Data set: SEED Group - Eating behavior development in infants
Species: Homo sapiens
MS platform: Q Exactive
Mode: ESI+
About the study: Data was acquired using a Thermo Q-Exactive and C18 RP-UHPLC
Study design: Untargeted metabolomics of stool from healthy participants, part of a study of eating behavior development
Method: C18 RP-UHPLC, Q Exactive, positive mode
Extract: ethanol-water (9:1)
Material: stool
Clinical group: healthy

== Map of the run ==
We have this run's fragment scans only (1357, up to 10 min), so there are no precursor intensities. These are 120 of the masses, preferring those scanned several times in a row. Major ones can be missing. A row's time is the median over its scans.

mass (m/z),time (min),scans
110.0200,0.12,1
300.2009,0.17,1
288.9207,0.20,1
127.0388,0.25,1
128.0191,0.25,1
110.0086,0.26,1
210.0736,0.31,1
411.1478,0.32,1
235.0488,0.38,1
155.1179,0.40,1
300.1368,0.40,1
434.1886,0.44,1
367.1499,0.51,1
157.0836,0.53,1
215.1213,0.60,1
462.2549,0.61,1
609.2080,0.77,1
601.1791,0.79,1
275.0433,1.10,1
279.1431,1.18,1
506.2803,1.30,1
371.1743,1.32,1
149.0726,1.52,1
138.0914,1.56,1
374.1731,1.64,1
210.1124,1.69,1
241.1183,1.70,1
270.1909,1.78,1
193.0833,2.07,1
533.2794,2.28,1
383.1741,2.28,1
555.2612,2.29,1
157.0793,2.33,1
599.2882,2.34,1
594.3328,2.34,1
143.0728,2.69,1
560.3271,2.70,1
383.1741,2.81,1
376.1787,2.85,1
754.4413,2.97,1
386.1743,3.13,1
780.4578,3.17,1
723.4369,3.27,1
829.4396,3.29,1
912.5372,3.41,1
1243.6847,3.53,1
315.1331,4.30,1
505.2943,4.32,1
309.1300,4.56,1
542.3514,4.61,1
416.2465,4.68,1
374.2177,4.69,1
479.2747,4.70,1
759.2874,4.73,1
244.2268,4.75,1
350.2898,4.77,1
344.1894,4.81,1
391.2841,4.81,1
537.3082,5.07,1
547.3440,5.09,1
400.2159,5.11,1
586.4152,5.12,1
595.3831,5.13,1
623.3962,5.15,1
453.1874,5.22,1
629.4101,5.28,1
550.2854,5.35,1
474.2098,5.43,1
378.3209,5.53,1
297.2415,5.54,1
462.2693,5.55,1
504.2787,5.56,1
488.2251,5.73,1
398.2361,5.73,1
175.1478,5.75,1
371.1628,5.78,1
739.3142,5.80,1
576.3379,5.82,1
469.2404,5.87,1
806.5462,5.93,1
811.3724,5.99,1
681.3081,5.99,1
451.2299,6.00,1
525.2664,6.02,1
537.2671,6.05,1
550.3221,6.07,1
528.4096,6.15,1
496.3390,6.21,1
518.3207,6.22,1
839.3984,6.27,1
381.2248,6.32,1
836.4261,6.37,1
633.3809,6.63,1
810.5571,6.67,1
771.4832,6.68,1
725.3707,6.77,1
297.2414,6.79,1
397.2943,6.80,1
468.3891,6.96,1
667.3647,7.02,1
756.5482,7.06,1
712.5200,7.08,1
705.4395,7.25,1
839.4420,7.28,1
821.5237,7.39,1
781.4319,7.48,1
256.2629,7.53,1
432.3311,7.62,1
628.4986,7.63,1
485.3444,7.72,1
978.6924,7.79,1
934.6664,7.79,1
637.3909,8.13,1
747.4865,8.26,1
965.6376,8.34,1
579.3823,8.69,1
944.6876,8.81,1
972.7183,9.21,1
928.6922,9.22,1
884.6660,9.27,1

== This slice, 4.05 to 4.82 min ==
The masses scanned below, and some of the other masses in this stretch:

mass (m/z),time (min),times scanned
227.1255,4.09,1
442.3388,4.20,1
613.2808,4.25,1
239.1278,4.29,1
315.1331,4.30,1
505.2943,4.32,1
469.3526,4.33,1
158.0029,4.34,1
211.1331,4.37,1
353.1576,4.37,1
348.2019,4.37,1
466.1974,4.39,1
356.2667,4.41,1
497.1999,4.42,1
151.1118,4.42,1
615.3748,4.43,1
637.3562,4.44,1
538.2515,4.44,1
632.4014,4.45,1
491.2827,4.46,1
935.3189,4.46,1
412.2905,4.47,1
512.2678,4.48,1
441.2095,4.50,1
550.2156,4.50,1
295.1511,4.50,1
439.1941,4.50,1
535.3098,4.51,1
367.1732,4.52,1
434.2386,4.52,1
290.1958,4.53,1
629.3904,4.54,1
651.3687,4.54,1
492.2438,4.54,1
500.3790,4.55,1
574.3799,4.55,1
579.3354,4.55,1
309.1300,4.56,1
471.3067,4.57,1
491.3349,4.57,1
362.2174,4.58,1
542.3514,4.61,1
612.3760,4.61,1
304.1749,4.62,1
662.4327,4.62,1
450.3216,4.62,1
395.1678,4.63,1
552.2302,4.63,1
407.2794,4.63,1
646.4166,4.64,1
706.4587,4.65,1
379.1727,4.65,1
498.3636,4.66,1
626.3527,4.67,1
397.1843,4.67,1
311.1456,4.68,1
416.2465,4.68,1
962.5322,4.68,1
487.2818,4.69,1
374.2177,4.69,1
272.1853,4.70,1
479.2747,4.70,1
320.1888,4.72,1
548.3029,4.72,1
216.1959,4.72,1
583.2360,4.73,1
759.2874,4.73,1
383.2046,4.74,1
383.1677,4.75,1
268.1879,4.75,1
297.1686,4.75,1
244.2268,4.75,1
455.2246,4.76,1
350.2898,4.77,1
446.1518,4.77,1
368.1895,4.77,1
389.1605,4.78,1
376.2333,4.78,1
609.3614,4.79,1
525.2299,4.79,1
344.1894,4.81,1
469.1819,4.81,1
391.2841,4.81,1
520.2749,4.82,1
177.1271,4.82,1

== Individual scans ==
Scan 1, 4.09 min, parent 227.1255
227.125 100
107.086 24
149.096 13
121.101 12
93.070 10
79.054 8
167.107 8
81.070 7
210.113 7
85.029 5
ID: No annotation.

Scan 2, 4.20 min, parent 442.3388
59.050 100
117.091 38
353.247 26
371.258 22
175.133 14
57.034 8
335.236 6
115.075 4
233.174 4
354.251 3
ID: Tentative composition C21H48NO8+. Another ion of the same compound would help confirm this.
Peaks:
  57.034 C3H5O+
  59.050 C3H7O+
  115.075 C6H11O2+
  117.091 C6H13O2+
  175.133 C9H19O3+
  233.174 C12H25O4+

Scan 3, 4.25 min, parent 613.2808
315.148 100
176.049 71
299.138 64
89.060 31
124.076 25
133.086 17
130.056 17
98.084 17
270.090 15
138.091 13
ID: By mass alone: 138.091 C8H12NO+, 89.060 C4H9O2+.

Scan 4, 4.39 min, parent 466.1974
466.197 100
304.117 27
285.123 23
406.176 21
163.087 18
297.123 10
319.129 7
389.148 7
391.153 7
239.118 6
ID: Ion C25H28N3O6+, likely [M+H]+ of C25H27N3O6; structure open. Class: Tetrapyrroles and derivatives.
Possible structures for C25H27N3O6 [M+H]+ (probability):
  29% Uroerythrin, C=CC1=C(C)C(=O)N=C1C=c1[nH]c(=Cc2[nH]c(O)c(C)c2CCC(=O)O)c(CCC(=O)O)c1C
  25% C=CC1=C(C)C(=Cc2[nH]c(C=C3NC(=O)C(C)=C3CCC(=O)O)c(CCC(=O)O)c2C)NC1=O
  46% none of these
Peaks:
  163.087 C9H11N2O+
  239.118 C15H15N2O+
  285.123 C16H17N2O3+
  297.123 C17H17N2O3+
  304.117 C16H18NO5+
  319.129 C16H19N2O5+
  389.148 C23H21N2O4+ loss of C2H7NO2
  391.153 C24H23O5+ loss of CH5N3O
  406.176 C23H24N3O4+ loss of C2H4O2
  466.197 C25H28N3O6+ (precursor)

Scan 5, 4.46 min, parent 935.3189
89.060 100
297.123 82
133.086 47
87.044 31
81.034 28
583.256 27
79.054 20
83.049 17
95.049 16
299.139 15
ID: By mass alone: 95.049 C6H7O+, 89.060 C4H9O2+, 87.044 C4H7O2+, 83.049 C5H7O+, 81.034 C5H5O+, 79.054 C6H7+.

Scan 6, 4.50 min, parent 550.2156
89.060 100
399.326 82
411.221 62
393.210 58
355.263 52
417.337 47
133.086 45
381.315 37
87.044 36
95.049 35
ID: By mass alone: 95.049 C6H7O+, 89.060 C4H9O2+, 87.044 C4H7O2+.

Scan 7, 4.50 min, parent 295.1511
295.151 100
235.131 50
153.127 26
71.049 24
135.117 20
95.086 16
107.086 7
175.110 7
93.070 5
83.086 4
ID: Ion formula C14H24NaO5+; adduct and structure open. Another ion of the same compound would help confirm this.
Peaks:
  71.049 C4H7O+
  83.086 C6H11+
  93.070 C7H9+
  95.086 C7H11+
  107.086 C8H11+
  135.117 C10H15+
  153.127 C10H17O+
  175.110 C10H16NaO+
  235.131 C12H20NaO3+ loss of C2H4O2
  295.151 C14H24NaO5+ (precursor)

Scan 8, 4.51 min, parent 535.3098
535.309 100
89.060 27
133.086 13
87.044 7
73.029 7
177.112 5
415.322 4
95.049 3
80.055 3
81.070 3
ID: Tentative composition C24H48NaO11+. Another ion of the same compound would help confirm this.
Peaks:
  73.029 C3H5O2+
  81.070 C6H9+
  87.044 C4H7O2+
  89.060 C4H9O2+
  95.049 C6H7O+
  177.112 C8H17O4+
  535.309 C24H48NaO11+ (precursor)

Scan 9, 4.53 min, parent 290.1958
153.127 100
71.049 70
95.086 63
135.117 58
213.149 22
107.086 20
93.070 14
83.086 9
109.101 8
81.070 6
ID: Ion C14H28NO5+, likely [M+NH4]+ of C14H24O5; structure open.
Peaks:
  71.049 C4H7O+
  81.070 C6H9+
  83.086 C6H11+
  93.070 C7H9+
  95.086 C7H11+
  107.086 C8H11+
  109.101 C8H13+
  135.117 C10H15+
  153.127 C10H17O+
  213.149 C12H21O3+ loss of C2H7NO2

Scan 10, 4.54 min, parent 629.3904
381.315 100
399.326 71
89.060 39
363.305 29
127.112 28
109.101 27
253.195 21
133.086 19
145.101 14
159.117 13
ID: Ion C33H57O11+, likely [M+H]+ of C33H56O11; structure open. Class: Steroids and steroid derivatives.
Peaks:
  89.060 C4H9O2+
  109.101 C8H13+
  127.112 C8H15O+
  145.101 C11H13+
  159.117 C12H15+
  253.195 C19H25+
  399.326 C27H43O2+

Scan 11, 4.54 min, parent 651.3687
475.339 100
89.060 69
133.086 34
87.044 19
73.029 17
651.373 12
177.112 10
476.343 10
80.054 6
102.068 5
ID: Ion C33H56NaO11+, likely [M+Na]+ of C33H56O11; structure open.
Peaks:
  73.029 C3H5O2+
  87.044 C4H7O2+
  89.060 C4H9O2+
  177.112 C8H17O4+
  475.339 C27H48NaO5+
  651.373 C33H56NaO11+ (precursor)

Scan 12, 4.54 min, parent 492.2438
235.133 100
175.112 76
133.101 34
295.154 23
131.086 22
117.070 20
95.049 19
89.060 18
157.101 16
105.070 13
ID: Ion C22H38NO11+, likely [M+NH4]+ of C22H34O11; structure open.
Peaks:
  89.060 C4H9O2+
  95.049 C6H7O+
  105.070 C8H9+
  117.070 C9H9+
  131.086 C10H11+
  157.101 C12H13+
  175.112 C12H15O+
  235.133 C14H19O3+
  295.154 C16H23O5+

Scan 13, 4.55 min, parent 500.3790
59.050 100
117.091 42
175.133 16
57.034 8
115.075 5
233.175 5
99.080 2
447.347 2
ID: [M+NH4]+ of C24H50O9, probably PPG (8), CC(O)COC(C)COC(C)COC(C)COC(C)COC(C)COC(C)COC(C)CO. Class: Organooxygen compounds.
Possible structures for C24H50O9 [M+NH4]+ (probability):
  72% PPG (8), CC(O)COC(C)COC(C)COC(C)COC(C)COC(C)COC(C)COC(C)CO
  6% CC(O)COC(C)COC(C)COC(C)COCC(C)OCC(C)OCC(C)OCC(C)O
  22% none of these
Peaks:
  57.034 C3H5O+
  59.050 C3H7O+
  115.075 C6H11O2+
  117.091 C6H13O2+
  175.133 C9H19O3+
  233.175 C12H25O4+

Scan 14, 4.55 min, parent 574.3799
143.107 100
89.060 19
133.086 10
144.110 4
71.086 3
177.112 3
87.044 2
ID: [M+NH4]+ of C26H52O12, probably CCCCCC(=O)OCCOCCOCCOCCOCCOCCOCCOCCOCCOCCO. Class: Fatty Acyls.
Possible structures for C26H52O12 [M+NH4]+ (probability):
  73% CCCCCC(=O)OCCOCCOCCOCCOCCOCCOCCOCCOCCOCCO
  27% none of these
Peaks:
  89.060 C4H9O2+ (piece *CCOCCO)
  143.107 C8H15O2+ (piece *CCOC(=O)CCCCC)

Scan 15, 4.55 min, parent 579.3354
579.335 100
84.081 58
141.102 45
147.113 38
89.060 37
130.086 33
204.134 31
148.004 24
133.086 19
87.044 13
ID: Elutes with scan 14, and the two masses fit one molecule, C26H52O12, as [M+NH4]+ there and [M+Na]+ here. Without that clue: By mass alone: 147.113 C6H15N2O2+, 130.086 C6H12NO2+, 89.060 C4H9O2+, 87.044 C4H7O2+, 84.081 C5H10N+.

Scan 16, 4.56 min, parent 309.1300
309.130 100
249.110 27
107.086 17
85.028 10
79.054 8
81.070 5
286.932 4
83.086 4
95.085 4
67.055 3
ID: Tentative composition C14H22NaO6+.
Peaks:
  67.055 C5H7+
  79.054 C6H7+
  81.070 C6H9+
  83.086 C6H11+
  85.028 C4H5O2+
  95.085 C7H11+
  107.086 C8H11+
  249.110 C12H18NaO4+ loss of C2H4O2
  309.130 C14H22NaO6+ (precursor)

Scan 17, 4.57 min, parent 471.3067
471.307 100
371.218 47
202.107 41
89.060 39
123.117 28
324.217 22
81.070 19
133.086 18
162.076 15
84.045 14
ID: Tentative composition C24H43N2O7+. A better scan would help confirm this.
Peaks:
  81.070 C6H9+
  84.045 C4H6NO+
  123.117 C9H15+
  162.076 C6H12NO4+
  202.107 C9H16NO4+
  324.217 C18H30NO4+
  371.218 C18H31N2O6+
  471.307 C24H43N2O7+ (precursor)

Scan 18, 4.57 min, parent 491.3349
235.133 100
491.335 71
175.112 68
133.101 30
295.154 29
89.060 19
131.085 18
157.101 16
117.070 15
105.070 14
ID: Ion C27H48NaO6+, likely [M+Na]+ of C27H48O6; structure open. Class: Steroids and steroid derivatives. Another ion of the same compound would help confirm this.
Peaks:
  105.070 C8H9+
  117.070 C9H9+
  131.085 C10H11+
  157.101 C12H13+
  175.112 C12H15O+
  235.133 C14H19O3+
  295.154 C16H23O5+
  491.335 C27H48NaO6+ (precursor)

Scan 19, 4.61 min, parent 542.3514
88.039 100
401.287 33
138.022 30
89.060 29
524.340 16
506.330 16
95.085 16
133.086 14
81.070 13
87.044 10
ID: Ion C29H52NO6S+, likely [M+H]+ of C29H51NO6S; structure open. Class: Steroids and steroid derivatives.
Peaks:
  81.070 C6H9+
  87.044 C4H7O2+
  88.039 C3H6NO2+
  95.085 C7H11+
  138.022 C3H8NO3S+
  401.287 C26H41OS+
  506.330 C29H48NO4S+ loss of 2 H2O
  524.340 C29H50NO5S+ loss of H2O

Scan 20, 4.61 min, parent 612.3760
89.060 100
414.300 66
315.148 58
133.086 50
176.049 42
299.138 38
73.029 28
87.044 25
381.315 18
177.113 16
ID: Tentative composition C32H54NO10+. A better scan would help confirm this.
Possible structures for C32H53NO10 [M+H]+ (probability):
  11% CC(=O)NC1C(OC2CCC3(C)C(C2)C(O)C(O)C2C4CCC(C(C)CCC(=O)O)C4(C)CCC23)OC(CO)C(O)C1O
  7% CC(=O)NC1C(OC2CCC3(C)C(C2)CC(O)C2C3CC(O)C3(C)C(C(C)CCC(=O)O)CCC23)OC(CO)C(O)C1O
  4% CC(=O)NC1C(OC2C(O)C3C4CCC(C(C)CCC(=O)O)C4(C)CCC3C3(C)CCC(O)CC23)OC(CO)C(O)C1O (in silico)
  78% none of these
Peaks:
  73.029 C3H5O2+
  87.044 C4H7O2+
  89.060 C4H9O2+
  177.113 C8H17O4+
  315.148 C18H21NO4+•
  381.315 C27H41O+
  414.300 C26H40NO3+

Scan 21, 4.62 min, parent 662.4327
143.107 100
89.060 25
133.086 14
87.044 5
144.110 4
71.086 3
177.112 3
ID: [M+NH4]+ of C30H60O14, probably CCCCCC(=O)OCCOCCOCCOCCOCCOCCOCCOCCOCCOCCOCCOCCO. Class: Fatty Acyls.
Possible structures for C30H60O14 [M+NH4]+ (probability):
  74% CCCCCC(=O)OCCOCCOCCOCCOCCOCCOCCOCCOCCOCCOCCOCCO
  26% none of these
Peaks:
  87.044 C4H7O2+
  89.060 C4H9O2+ (piece *CCOCCO)
  143.107 C8H15O2+ (piece *CCOC(=O)CCCCC)

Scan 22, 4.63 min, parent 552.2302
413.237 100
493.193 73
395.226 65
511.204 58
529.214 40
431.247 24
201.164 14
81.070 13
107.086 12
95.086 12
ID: By mass alone: 107.086 C8H11+, 95.086 C7H11+, 81.070 C6H9+.

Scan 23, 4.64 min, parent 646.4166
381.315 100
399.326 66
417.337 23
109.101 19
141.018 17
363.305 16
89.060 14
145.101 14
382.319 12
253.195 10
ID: Ion C33H60NO11+, likely [M+NH4]+ of C33H56O11; structure open.

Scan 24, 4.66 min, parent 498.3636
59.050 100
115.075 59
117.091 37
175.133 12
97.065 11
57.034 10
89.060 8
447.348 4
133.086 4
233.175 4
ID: Ion C24H52NO9+, likely [M+NH4]+ of C24H48O9; structure open. Class: Organooxygen compounds.
Peaks:
  57.034 C3H5O+
  59.050 C3H7O+
  89.060 C4H9O2+
  97.065 C6H9O+
  115.075 C6H11O2+
  117.091 C6H13O2+
  175.133 C9H19O3+

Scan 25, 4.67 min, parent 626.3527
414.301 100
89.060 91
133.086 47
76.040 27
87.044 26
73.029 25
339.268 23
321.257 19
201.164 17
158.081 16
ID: Tentatively Glycochenodeoxycholic acid 3-glucuronide, CC(CCC(=O)NCC(=O)O)C1CCC2C3C(O)CC4CC(OC5OC(C(=O)O)C(O)C(O)C5O)CCC4(C)C3CCC12C or a related isomer (C32H51NO11, [M+H]+). Class: Steroids and steroid derivatives.
Possible structures for C32H51NO11 [M+H]+ (probability):
  13% Glycochenodeoxycholic acid 3-glucuronide, CC(CCC(=O)NCC(=O)O)C1CCC2C3C(O)CC4CC(OC5OC(C(=O)O)C(O)C(O)C5O)CCC4(C)C3CCC12C
  87% none of these
Peaks:
  73.029 C3H5O2+
  76.040 C2H6NO2+
  87.044 C4H7O2+
  89.060 C4H9O2+
  158.081 C7H12NO3+
  201.164 C15H21+
  321.257 C24H33+
  339.268 C24H35O+
  414.301 C26H40NO3+

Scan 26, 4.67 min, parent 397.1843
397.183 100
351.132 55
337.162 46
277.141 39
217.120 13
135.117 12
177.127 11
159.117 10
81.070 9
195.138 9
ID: Ion C18H30NaO8+, likely [M+Na]+ of C18H30O8; structure open. Class: Carboxylic acids and derivatives.
Peaks:
  81.070 C6H9+
  135.117 C10H15+
  159.117 C12H15+
  177.127 C12H17O+
  195.138 C12H19O2+
  217.120 C12H18NaO2+
  277.141 C14H22NaO4+
  337.162 C16H26NaO6+ loss of C2H4O2
  397.183 C18H30NaO8+ (precursor)

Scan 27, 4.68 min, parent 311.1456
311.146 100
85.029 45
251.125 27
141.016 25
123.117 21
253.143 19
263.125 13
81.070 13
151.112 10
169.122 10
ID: Tentative composition C14H24NaO6+. The call may need more than this one scan.
Peaks:
  81.070 C6H9+
  85.029 C4H5O2+
  123.117 C9H15+
  141.016 C4H6NaO4+
  151.112 C10H15O+
  169.122 C10H17O2+
  251.125 C12H20NaO4+ loss of C2H4O2
  253.143 C14H21O4+
  263.125 C13H20NaO4+ loss of CH4O2
  311.146 C14H24NaO6+ (precursor)

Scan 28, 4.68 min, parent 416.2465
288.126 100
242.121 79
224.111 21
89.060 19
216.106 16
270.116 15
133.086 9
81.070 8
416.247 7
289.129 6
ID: Tentative composition C21H38NO5S+. A better scan would help confirm this.
Peaks:
  81.070 C6H9+
  216.106 C10H18NO2S+
  224.111 C12H18NOS+
  242.121 C12H20NO2S+
  270.116 C13H20NO3S+
  288.126 C13H22NO4S+
  416.247 C21H38NO5S+ (precursor)

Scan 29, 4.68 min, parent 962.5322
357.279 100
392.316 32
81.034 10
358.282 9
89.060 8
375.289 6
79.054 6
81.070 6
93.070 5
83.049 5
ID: Tentatively CC(CCC(=O)O)C1CCC2C3CCC4CC(OS(=O)(=O)O)CCC4(C)C3CC(O)C12C or a related isomer (C24H40O7S, [2M+NH4]+). Another ion of the same compound would help confirm this.
Peaks:
  79.054 C6H7+
  81.034 C5H5O+
  81.070 C6H9+
  83.049 C5H7O+
  93.070 C7H9+
  357.279 C24H37O2+
  375.289 C24H39O3+
  392.316 C24H42NO3+

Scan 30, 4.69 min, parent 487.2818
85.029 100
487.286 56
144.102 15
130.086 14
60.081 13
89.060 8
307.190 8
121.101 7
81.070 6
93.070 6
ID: By mass alone: 144.102 C7H14NO2+, 130.086 C6H12NO2+, 121.101 C9H13+, 93.070 C7H9+, 89.060 C4H9O2+, 85.029 C4H5O2+, 81.070 C6H9+, 60.081 C3H10N+.

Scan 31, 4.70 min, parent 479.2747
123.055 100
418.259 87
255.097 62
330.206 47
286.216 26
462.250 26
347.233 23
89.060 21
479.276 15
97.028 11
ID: Tentative composition C25H39N2O7+.
Peaks:
  97.028 C5H5O2+
  123.055 C6H7N2O+
  255.097 C11H15N2O5+
  286.216 C19H28NO+
  330.206 C20H28NO3+
  347.233 C20H31N2O3+
  418.259 C24H36NO5+ loss of CH3NO2
  462.250 C25H36NO7+ loss of NH3
  479.276 C25H39N2O7+ (precursor)

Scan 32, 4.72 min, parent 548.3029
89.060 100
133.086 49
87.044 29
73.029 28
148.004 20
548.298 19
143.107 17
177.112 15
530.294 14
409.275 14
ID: Ion formula C30H46NO6S+; adduct and structure open. A better scan would help confirm this.
Peaks:
  73.029 C3H5O2+
  87.044 C4H7O2+
  143.107 C8H15O2+
  530.294 C30H44NO5S+ loss of H2O
  548.298 C30H46NO6S+ (precursor)

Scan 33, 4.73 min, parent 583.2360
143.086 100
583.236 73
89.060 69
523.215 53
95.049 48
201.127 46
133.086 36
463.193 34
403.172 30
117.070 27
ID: Tentative composition C26H40NaO13+.
Peaks:
  89.060 C4H9O2+
  95.049 C6H7O+
  117.070 C9H9+
  143.086 C11H11+
  201.127 C14H17O+
  403.172 C20H28NaO7+
  463.193 C22H32NaO9+
  523.215 C24H36NaO11+ loss of C2H4O2
  583.236 C26H40NaO13+ (precursor)

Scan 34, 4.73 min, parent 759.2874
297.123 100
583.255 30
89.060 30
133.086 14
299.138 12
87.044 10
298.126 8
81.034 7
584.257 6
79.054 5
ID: Ion C39H43N4O12+, likely [M+H]+ of C39H42N4O12; structure open. Class: Tetrapyrroles and derivatives. A better scan would help confirm this.
Peaks:
  79.054 C6H7+
  81.034 C5H5O+
  87.044 C4H7O2+
  89.060 C4H9O2+
  297.123 C17H17N2O3+
  299.138 C17H19N2O3+
  583.255 C33H35N4O6+

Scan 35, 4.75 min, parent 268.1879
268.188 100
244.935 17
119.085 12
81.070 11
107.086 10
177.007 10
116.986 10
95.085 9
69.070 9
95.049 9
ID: Ion C13H27NNaO3+, likely [M+Na]+ of C13H27NO3; structure open. Another ion of the same compound would help confirm this.
Peaks:
  69.070 C5H9+
  81.070 C6H9+
  95.049 C6H7O+
  95.085 C7H11+
  107.086 C8H11+
  119.085 C9H11+
  268.188 C13H27NNaO3+ (precursor)

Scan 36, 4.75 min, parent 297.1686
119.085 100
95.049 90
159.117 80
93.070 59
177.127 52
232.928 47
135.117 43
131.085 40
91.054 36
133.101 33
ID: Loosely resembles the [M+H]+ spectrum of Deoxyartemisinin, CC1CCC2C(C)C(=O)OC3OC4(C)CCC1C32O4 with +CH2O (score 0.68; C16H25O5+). Ranked ion formulas (unconfirmed): C16H25O5+ 0.53. Assuming C16H25O5+: peaks explained: 177.127 C12H17O+, 159.117 C12H15+, 135.117 C10H15+, 131.085 C10H11+, 119.085 C9H11+, 95.049 C6H7O+, 93.070 C7H9+, 91.054 C7H7+. Neutral losses: C6H10O5 to 135.117.

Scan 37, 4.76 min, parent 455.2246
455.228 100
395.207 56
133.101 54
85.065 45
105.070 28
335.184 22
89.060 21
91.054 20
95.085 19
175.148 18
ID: Ion C21H36NaO9+, likely [M+Na]+ of C21H36O9; structure open.
Peaks:
  85.065 C5H9O+
  89.060 C4H9O2+
  91.054 C7H7+
  95.085 C7H11+
  105.070 C8H9+
  175.148 C13H19+
  395.207 C21H31O7+
  455.228 C21H36NaO9+ (precursor)

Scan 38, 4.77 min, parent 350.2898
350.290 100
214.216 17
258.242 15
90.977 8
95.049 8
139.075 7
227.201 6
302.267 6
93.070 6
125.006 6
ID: Ion C18H40NO5+, likely [M]+ of C18H40NO5; structure open.
Possible structures for C18H40NO5 [M]+ (probability):
  18% CCCCCCCCCC[N+](CCO)(CC(O)CO)CC(O)CO (in silico)
  82% none of these
Peaks:
  93.070 C7H9+
  95.049 C6H7O+
  139.075 C8H11O2+
  214.216 C13H28NO+
  258.242 C15H32NO2+ loss of C3H8O3
  302.267 C17H36NO3+ loss of CH4O2
  350.290 C18H40NO5+ (precursor)

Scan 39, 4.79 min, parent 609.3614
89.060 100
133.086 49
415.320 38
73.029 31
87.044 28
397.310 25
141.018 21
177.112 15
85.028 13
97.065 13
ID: Ion C33H53O10+, likely [M+H]+ of C33H52O10; structure open. Class: Steroids and steroid derivatives. A better scan would help confirm this.
Peaks:
  73.029 C3H5O2+
  85.028 C4H5O2+
  87.044 C4H7O2+
  89.060 C4H9O2+
  97.065 C6H9O+
  141.018 C6H5O4+
  177.112 C8H17O4+
  397.310 C27H41O2+
  415.320 C27H43O3+

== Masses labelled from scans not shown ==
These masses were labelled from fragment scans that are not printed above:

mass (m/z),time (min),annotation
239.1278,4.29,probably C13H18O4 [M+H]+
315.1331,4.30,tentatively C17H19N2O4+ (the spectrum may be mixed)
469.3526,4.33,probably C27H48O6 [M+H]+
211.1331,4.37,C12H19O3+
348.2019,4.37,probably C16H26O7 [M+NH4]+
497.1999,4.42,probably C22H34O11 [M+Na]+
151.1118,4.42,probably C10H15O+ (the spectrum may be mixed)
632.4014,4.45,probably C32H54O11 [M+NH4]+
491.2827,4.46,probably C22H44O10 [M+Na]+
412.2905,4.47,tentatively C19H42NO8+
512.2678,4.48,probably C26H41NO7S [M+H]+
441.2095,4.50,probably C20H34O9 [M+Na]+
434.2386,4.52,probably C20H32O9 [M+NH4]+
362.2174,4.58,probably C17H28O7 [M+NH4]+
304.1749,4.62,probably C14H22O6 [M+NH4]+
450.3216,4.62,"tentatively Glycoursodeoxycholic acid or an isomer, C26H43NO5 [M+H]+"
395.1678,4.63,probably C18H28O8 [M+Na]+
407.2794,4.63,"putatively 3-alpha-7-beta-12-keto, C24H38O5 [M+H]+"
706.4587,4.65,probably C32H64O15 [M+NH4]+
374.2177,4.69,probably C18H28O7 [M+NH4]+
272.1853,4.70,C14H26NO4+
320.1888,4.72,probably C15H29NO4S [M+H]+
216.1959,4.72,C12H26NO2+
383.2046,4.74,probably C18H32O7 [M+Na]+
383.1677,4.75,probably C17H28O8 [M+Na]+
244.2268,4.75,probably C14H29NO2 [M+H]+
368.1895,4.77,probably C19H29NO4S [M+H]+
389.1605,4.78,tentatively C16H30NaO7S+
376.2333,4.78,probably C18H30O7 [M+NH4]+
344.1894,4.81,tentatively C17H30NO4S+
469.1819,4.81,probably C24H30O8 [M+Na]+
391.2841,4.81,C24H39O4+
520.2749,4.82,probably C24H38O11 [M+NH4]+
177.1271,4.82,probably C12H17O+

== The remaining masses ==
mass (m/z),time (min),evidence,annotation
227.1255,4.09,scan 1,not assigned
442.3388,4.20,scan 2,tentatively C21H48NO8+
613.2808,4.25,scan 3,not assigned
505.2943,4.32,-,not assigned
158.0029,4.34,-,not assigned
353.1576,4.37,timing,probably [M+Na]+ of the molecule that gives 348.2019 (C16H26O7)
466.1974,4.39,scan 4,probably C25H27N3O6 [M+H]+
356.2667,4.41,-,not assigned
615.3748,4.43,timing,probably [M+H]+ of the molecule that gives 632.4014 (C32H54O11)
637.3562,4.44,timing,probably [M+Na]+ of the molecule that gives 632.4014 (C32H54O11)
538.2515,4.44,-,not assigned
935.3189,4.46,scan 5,not assigned
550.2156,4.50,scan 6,not assigned
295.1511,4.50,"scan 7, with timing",probably [M+Na]+ of the molecule that gives 290.1958 (C14H24O5)
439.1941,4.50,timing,probably [M+Na]+ of the molecule that gives 434.2386 (C20H32O9)
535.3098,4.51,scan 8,tentatively C24H48NaO11+
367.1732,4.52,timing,probably [M+Na]+ of the molecule that gives 362.2174 (C17H28O7)
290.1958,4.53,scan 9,probably C14H24O5 [M+NH4]+
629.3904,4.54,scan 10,probably C33H56O11 [M+H]+
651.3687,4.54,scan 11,probably C33H56O11 [M+Na]+
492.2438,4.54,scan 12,probably C22H34O11 [M+NH4]+
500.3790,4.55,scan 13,"likely PPG (8), C24H50O9 [M+NH4]+, usually a lab contaminant"
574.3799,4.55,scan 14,"likely CCCCCC(=O)OCCOCCOCCOCCOCCOCCOCCOCCOCCOCCO, C26H52O12 [M+NH4]+, usually a lab contaminant"
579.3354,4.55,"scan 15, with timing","probably [M+Na]+ of the molecule that gives 574.3799 (likely CCCCCC(=O)OCCOCCOCCOCCOCCOCCOCCOCCOCCOCCO), usually a lab contaminant"
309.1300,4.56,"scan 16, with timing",probably [M+Na]+ of the molecule that gives 304.1749 (C14H22O6)
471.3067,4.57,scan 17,tentatively C24H43N2O7+
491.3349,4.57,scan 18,probably C27H48O6 [M+Na]+
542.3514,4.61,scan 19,probably C29H51NO6S [M+H]+
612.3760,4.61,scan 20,tentatively C32H54NO10+
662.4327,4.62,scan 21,"likely CCCCCC(=O)OCCOCCOCCOCCOCCOCCOCCOCCOCCOCCOCCOCCO, C30H60O14 [M+NH4]+, usually a lab contaminant"
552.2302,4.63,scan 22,not assigned
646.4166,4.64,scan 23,probably C33H56O11 [M+NH4]+
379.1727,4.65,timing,probably [M+Na]+ of the molecule that gives 374.2177 (C18H28O7)
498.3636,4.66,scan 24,probably C24H48O9 [M+NH4]+
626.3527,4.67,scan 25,"tentatively Glycochenodeoxycholic acid 3-glucuronide or an isomer, C32H51NO11 [M+H]+"
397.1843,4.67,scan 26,probably C18H30O8 [M+Na]+
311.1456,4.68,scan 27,tentatively C14H24NaO6+
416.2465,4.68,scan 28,tentatively C21H38NO5S+
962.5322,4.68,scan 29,"tentatively CC(CCC(=O)O)C1CCC2C3CCC4CC(OS(=O)(=O)O)CCC4(C)C3CC(O)C12C or an isomer, C24H40O7S [2M+NH4]+"
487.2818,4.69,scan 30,not assigned
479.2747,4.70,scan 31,tentatively C25H39N2O7+
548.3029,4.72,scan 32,probably C30H46NO6S+
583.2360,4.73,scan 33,tentatively C26H40NaO13+
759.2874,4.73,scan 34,probably C39H42N4O12 [M+H]+
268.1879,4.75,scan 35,probably C13H27NO3 [M+Na]+
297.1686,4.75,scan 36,not assigned
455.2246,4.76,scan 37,probably C21H36O9 [M+Na]+
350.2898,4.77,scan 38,probably C18H40NO5 [M]+
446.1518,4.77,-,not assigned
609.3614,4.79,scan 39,probably C33H52O10 [M+H]+
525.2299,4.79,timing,probably [M+Na]+ of the molecule that gives 520.2749 (C24H38O11)

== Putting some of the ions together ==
- At 4.37 min, 2 masses probably come from one molecule, C16H26O7: 348.2019 [M+NH4]+ and 353.1576 [M+Na]+.
- At 4.45 min, 3 masses probably come from one molecule, C32H54O11: 632.4014 [M+NH4]+, 615.3748 [M+H]+ and 637.3562 [M+Na]+.
- At 4.52 min, 2 masses probably come from one molecule, C20H32O9: 434.2386 [M+NH4]+ and 439.1941 [M+Na]+.
- At 4.53 min, 2 masses probably come from one molecule, C14H24O5: 290.1958 [M+NH4]+ and 295.1511 [M+Na]+.
- At 4.55 min, 2 masses probably come from one molecule, likely CCCCCC(=O)OCCOCCOCCOCCOCCOCCOCCOCCOCCOCCO (C26H52O12), usually a lab contaminant: 574.3799 [M+NH4]+ and 579.3354 [M+Na]+.
- At 4.58 min, 2 masses probably come from one molecule, C17H28O7: 362.2174 [M+NH4]+ and 367.1732 [M+Na]+.
- At 4.62 min, 2 masses probably come from one molecule, C14H22O6: 304.1749 [M+NH4]+ and 309.1300 [M+Na]+.
- At 4.69 min, 2 masses probably come from one molecule, C18H28O7: 374.2177 [M+NH4]+ and 379.1727 [M+Na]+.
- At 4.82 min, 2 masses probably come from one molecule, C24H38O11: 520.2749 [M+NH4]+ and 525.2299 [M+Na]+.